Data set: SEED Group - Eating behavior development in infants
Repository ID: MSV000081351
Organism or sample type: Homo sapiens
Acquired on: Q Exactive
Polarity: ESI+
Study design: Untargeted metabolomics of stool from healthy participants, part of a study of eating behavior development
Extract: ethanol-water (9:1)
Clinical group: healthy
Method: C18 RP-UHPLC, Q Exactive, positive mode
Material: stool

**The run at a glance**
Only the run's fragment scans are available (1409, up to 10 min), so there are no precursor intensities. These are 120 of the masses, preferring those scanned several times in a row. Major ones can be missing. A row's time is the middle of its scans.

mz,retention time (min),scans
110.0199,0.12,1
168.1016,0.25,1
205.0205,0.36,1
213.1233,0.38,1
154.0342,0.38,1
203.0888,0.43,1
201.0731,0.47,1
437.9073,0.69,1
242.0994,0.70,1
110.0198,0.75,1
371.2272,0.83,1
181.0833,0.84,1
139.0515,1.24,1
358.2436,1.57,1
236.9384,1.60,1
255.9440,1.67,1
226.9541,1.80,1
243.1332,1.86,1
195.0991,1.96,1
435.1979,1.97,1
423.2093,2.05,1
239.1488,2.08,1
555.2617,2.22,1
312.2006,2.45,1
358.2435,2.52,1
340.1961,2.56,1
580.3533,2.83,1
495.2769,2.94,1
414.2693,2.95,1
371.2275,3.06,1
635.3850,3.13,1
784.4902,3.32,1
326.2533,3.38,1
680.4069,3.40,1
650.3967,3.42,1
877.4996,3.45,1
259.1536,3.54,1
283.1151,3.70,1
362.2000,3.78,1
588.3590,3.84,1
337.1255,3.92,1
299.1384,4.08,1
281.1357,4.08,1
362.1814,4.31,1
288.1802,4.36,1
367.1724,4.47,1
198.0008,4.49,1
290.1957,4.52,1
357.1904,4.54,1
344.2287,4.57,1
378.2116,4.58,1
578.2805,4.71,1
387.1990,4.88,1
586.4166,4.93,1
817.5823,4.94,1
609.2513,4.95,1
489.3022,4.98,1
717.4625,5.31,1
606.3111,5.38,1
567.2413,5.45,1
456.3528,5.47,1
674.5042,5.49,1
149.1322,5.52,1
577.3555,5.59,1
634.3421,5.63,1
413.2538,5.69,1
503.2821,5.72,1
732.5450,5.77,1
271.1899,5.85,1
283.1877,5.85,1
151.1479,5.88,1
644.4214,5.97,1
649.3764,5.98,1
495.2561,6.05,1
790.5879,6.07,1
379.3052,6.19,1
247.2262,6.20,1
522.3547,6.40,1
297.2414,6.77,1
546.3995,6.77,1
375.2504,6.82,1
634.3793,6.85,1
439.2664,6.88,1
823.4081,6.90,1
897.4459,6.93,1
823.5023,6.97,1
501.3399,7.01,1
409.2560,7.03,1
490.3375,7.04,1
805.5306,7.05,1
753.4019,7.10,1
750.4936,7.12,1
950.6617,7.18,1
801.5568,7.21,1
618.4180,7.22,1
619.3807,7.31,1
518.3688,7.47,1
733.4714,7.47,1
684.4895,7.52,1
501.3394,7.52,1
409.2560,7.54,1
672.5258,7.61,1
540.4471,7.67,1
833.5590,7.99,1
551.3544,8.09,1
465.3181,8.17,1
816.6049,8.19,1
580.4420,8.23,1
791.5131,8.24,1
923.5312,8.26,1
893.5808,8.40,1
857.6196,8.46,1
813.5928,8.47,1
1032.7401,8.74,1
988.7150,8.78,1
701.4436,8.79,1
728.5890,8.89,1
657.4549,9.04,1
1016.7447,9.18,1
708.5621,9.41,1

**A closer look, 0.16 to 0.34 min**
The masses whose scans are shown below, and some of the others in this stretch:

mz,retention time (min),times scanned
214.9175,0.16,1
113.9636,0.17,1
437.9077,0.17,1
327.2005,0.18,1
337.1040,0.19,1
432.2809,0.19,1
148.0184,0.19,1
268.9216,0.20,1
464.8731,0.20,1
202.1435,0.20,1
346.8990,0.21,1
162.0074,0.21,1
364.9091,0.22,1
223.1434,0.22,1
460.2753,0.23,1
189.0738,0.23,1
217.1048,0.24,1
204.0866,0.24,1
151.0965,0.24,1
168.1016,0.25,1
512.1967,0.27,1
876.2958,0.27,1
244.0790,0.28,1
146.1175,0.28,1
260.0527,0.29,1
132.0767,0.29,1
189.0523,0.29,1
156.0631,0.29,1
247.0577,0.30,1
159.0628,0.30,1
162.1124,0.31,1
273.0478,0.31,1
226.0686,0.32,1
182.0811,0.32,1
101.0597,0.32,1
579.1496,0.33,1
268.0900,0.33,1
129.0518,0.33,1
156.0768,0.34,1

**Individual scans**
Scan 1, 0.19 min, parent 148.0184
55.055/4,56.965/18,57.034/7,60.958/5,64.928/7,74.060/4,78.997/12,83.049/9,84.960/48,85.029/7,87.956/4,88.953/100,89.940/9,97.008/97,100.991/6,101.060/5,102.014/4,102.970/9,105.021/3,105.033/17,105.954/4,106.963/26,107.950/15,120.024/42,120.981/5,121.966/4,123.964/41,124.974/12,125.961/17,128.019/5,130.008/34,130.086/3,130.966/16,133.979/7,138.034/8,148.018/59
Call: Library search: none. No formula scored well. Mass differences fit H2O to 130.008, CO to 120.024. Small ions: 85.029 C4H5O2+, 83.049 C5H7O+, 57.034 C3H5O+.

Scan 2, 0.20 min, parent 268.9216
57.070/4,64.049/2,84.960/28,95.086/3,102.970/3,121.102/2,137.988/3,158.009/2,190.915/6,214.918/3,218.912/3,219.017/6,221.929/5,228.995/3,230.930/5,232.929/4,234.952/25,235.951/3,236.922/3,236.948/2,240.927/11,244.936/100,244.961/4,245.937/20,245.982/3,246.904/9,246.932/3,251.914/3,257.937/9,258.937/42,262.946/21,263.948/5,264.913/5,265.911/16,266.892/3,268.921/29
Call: Likely inorganic or metal-containing ion.

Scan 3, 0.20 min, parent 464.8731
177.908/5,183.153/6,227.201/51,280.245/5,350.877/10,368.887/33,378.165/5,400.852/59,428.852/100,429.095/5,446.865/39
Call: Likely inorganic or metal-containing ion.

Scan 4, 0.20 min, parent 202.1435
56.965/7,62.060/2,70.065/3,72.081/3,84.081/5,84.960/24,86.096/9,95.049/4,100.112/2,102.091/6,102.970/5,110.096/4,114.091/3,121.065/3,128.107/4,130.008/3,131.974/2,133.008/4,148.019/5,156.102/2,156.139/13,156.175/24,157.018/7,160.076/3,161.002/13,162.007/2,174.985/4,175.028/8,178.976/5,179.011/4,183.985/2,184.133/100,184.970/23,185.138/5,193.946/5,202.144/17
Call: Ion formula probably C10H20NO3+.
Annotated peaks:
- 84.081 C5H10N+
- 86.096 C5H12N+
- 102.091 C5H12NO+
- 110.096 C7H12N+
- 128.107 C7H14NO+
- 156.139 C9H18NO+
- 184.133 C10H18NO2+
- 202.144 C10H20NO3+ (precursor)

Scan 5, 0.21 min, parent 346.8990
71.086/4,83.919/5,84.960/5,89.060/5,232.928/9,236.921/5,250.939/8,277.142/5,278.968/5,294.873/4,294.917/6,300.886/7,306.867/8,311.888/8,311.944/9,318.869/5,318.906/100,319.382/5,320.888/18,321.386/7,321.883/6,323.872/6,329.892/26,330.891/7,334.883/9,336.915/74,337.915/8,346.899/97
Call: Likely inorganic or metal-containing ion.

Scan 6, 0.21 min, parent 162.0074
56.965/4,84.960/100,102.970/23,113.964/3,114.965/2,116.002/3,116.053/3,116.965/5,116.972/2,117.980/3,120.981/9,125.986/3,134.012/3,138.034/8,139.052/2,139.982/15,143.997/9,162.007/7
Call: Likely inorganic or metal-containing ion.

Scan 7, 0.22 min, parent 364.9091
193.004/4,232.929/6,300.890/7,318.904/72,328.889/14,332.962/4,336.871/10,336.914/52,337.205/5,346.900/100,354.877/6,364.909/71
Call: Likely inorganic or metal-containing ion.

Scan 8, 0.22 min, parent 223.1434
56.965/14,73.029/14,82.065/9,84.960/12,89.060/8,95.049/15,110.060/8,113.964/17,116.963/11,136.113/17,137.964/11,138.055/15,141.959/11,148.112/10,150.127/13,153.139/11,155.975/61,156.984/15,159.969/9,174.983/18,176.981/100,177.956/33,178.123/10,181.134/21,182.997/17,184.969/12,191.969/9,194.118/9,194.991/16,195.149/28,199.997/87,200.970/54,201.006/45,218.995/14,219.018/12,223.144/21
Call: Ion formula probably C12H19N2O2+. A better scan would help confirm this. Much of the strong signal is not assigned to this ion.

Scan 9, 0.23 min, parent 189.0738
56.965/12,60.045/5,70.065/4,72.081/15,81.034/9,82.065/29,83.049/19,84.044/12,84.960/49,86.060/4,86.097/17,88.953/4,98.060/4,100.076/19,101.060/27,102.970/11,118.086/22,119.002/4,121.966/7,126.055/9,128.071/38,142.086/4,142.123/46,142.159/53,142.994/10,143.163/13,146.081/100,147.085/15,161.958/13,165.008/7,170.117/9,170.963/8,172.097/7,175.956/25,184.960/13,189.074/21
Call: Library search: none. No formula scored well. Small ions: 101.060 C5H9O2+, 84.044 C4H6NO+, 82.065 C5H8N+, 81.034 C5H5O+.

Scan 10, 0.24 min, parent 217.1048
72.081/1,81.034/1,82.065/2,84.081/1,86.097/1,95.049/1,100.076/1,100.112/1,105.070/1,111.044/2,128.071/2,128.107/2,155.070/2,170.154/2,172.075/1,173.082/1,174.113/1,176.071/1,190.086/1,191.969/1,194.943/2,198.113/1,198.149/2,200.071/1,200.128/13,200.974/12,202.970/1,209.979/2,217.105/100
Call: Likely inorganic or metal-containing ion. A better scan would help confirm this.

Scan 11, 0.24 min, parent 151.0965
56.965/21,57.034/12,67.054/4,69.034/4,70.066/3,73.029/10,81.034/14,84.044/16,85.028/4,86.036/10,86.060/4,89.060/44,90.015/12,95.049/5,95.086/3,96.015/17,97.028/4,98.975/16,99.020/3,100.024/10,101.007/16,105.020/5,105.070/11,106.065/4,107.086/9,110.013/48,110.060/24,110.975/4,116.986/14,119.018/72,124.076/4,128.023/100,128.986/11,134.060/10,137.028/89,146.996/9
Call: The ion is C6H15O4+. Much of the strong signal is not assigned to this ion.

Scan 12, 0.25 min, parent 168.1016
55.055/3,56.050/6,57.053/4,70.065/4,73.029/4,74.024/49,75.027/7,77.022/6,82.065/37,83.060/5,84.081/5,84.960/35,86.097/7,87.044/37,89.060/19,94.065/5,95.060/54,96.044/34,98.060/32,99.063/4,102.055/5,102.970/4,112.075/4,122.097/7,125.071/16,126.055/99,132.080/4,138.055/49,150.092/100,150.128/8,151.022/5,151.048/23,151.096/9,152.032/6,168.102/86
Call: The ion is C9H14NO2+.
Annotated peaks:
- 56.050 C3H6N+
- 73.029 C3H5O2+
- 74.024 C2H4NO2+
- 82.065 C5H8N+
- 84.081 C5H10N+
- 86.097 C5H12N+
- 87.044 C4H7O2+
- 94.065 C6H8N+
- 96.044 C5H6NO+
- 98.060 C5H8NO+
- 102.055 C4H8NO2+
- 112.075 C6H10NO+
- 122.097 C8H12N+
- 126.055 C6H8NO2+
- 132.080 C9H10N+
- 138.055 C7H8NO2+
- 150.092 C9H12NO+
- 168.102 C9H14NO2+ (precursor)

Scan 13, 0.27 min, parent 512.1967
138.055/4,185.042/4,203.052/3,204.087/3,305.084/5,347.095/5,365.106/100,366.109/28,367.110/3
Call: The ion is C20H34NO14+. A better scan would help confirm this.

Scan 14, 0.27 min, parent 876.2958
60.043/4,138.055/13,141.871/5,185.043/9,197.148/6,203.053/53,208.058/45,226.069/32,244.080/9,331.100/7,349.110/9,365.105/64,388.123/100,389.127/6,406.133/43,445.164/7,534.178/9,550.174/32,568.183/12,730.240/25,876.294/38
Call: Ion C32H55NNaO25+, likely [M+Na]+ of C32H55NO25; structure open.
Annotated peaks:
- 138.055 C7H8NO2+
- 185.043 C6H10NaO5+
- 203.053 C6H12NaO6+
- 208.058 C8H11NNaO4+
- 226.069 C8H13NNaO5+
- 244.080 C8H15NNaO6+
- 331.100 C12H20NaO9+
- 349.110 C12H22NaO10+
- 365.105 C12H22NaO11+
- 445.164 C27H25O6+
- 534.178 C20H33NNaO14+
- 550.174 C20H33NNaO15+
- 568.183 C20H35NNaO16+
- 876.294 C32H55NNaO25+ (precursor)
Possible structures for C32H55NO25 [M+Na]+ (probability):
- Lacto-N-fucopentaose V, CC(=O)NC1C(OC2C(O)C(CO)OC(OC(C(O)CO)C(OC3OC(C)C(O)C(O)C3O)C(O)C=O)C2O)OC(CO)C(O)C1OC1OC(CO)C(O)C(O)C1O 0.20
- CC(=O)NC1C(OC2C(O)C(CO)OC(OC3C(CO)OC(O)C(O)C3OC3OC(C)C(O)C(O)C3O)C2O)OC(CO)C(O)C1OC1OC(CO)C(O)C(O)C1O 0.17
- CC(=O)NC1C(OC2C(O)C(CO)OC(OC3C(CO)OC(O)C(O)C3O)C2O)OC(CO)C(OC2OC(C)C(O)C(O)C2O)C1OC1OC(CO)C(O)C(O)C1O 0.11
- CC(=O)NC1C(OC2C(O)C(CO)OC(OC3C(CO)OC(OC4OC(C)C(O)C(O)C4O)C(O)C3O)C2O)OC(CO)C(O)C1OC1OC(CO)C(O)C(O)C1O 0.06
- not listed 0.46

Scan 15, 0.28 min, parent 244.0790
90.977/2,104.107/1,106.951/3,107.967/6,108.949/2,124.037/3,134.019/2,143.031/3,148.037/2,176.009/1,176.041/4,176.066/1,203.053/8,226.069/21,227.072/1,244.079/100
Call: Ion C8H15NNaO6+, likely [M+Na]+ of C8H15NO6; structure open. Likely class: Organooxygen compounds.
Annotated peaks:
- 124.037 C4H7NNaO2+
- 143.031 C4H8NaO4+
- 203.053 C6H12NaO6+
- 226.069 C8H13NNaO5+
- 244.079 C8H15NNaO6+ (precursor)
Possible structures for C8H15NO6 [M+Na]+ (probability):
- N-Acetyl-D-Mannosamine, CC(=O)NC(C=O)C(O)C(O)C(O)CO 0.20
- N#CCC(O)C(O)C(O)C(O)C(O)CO (in silico) 0.09
- N-acetylglucosamine, CC(=O)NC1C(O)OC(CO)C(O)C1O 0.07
- not listed 0.64

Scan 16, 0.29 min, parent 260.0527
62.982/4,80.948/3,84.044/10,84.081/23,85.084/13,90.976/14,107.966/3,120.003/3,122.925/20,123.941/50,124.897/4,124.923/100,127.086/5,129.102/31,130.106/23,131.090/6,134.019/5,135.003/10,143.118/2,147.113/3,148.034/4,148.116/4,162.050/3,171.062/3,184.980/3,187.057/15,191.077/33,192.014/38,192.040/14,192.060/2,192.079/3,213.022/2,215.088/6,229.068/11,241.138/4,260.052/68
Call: Elutes with scan 15, and together they fit one molecule, C8H15NO6, as [M+Na]+ there and [M+K]+ here. From this scan alone: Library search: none. No formula scored well. Small ions: 84.044 C4H6NO+.

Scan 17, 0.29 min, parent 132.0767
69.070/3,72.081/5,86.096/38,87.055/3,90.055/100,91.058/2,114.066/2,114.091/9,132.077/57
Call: Likely Creatine, CN(CC(=O)O)C(=N)N (C4H9N3O2, [M+H]+). Likely class: Carboxylic acids and derivatives.
Annotated peaks:
- 90.055 C3H8NO2+
- 132.077 C4H10N3O2+ (precursor)
Possible structures for C4H9N3O2 [M+H]+ (probability):
- Creatine, CN(CC(=O)O)C(=N)N 0.88
- not listed 0.12

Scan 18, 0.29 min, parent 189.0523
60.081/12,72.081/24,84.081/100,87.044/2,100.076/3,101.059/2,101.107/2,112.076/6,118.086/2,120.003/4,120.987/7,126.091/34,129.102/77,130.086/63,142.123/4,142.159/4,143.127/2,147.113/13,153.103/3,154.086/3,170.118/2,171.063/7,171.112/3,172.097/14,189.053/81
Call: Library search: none. No formula scored well. Small ions: 112.076 C6H10NO+, 84.081 C5H10N+, 72.081 C4H10N+, 60.081 C3H10N+. Commonly read as 84.081 (lysine or pipecolate immonium), though other structures fit.

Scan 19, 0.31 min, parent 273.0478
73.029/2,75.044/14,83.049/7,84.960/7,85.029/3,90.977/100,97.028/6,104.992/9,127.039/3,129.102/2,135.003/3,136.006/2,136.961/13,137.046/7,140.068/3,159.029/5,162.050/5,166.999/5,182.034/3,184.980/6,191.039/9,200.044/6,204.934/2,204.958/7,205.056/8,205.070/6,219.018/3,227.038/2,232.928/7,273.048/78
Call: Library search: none. No formula scored well. Small ions: 137.046 C5H5N4O+, 97.028 C5H5O2+, 83.049 C5H7O+, 75.044 C3H7O2+.

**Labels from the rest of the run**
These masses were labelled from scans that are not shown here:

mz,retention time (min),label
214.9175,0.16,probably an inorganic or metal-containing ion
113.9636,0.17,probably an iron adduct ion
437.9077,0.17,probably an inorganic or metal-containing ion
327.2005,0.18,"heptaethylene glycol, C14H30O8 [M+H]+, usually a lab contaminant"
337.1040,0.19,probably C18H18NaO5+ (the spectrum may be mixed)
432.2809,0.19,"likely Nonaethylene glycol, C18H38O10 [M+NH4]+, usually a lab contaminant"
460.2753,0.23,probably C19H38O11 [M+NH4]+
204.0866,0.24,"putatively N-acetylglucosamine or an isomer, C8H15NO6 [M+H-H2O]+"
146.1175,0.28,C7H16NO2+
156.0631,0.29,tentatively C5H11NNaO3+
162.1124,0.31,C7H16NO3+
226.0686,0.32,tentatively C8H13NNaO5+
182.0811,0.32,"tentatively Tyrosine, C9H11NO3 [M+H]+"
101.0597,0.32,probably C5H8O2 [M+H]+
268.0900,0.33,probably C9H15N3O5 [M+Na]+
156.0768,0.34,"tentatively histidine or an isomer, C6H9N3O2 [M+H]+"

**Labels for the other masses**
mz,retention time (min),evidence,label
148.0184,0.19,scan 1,unassigned
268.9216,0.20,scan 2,probably an inorganic or metal-containing ion
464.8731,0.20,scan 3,probably an inorganic or metal-containing ion
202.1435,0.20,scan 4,tentatively C10H20NO3+
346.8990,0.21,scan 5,probably an inorganic or metal-containing ion
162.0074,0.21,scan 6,probably an inorganic or metal-containing ion
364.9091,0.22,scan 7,probably an inorganic or metal-containing ion
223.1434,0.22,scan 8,tentatively C12H19N2O2+ (the spectrum may be mixed)
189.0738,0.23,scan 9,unassigned
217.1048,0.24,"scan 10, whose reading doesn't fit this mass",unassigned
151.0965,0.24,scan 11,probably C6H15O4+ (the spectrum may be mixed)
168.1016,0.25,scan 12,C9H14NO2+
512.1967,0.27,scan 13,probably C20H34NO14+
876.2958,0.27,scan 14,probably C32H55NO25 [M+Na]+
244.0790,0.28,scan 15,probably C8H15NO6 [M+Na]+
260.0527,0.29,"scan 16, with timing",probably [M+K]+ of the molecule that gives 244.0790 (C8H15NO6)
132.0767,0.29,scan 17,"likely Creatine, C4H9N3O2 [M+H]+"
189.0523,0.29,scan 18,unassigned
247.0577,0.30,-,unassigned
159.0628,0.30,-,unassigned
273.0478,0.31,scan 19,unassigned
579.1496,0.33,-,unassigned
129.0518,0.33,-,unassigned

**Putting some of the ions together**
- At 0.28 min, 2 masses probably come from one molecule, C8H15NO6: 244.0790 [M+Na]+ and 260.0527 [M+K]+.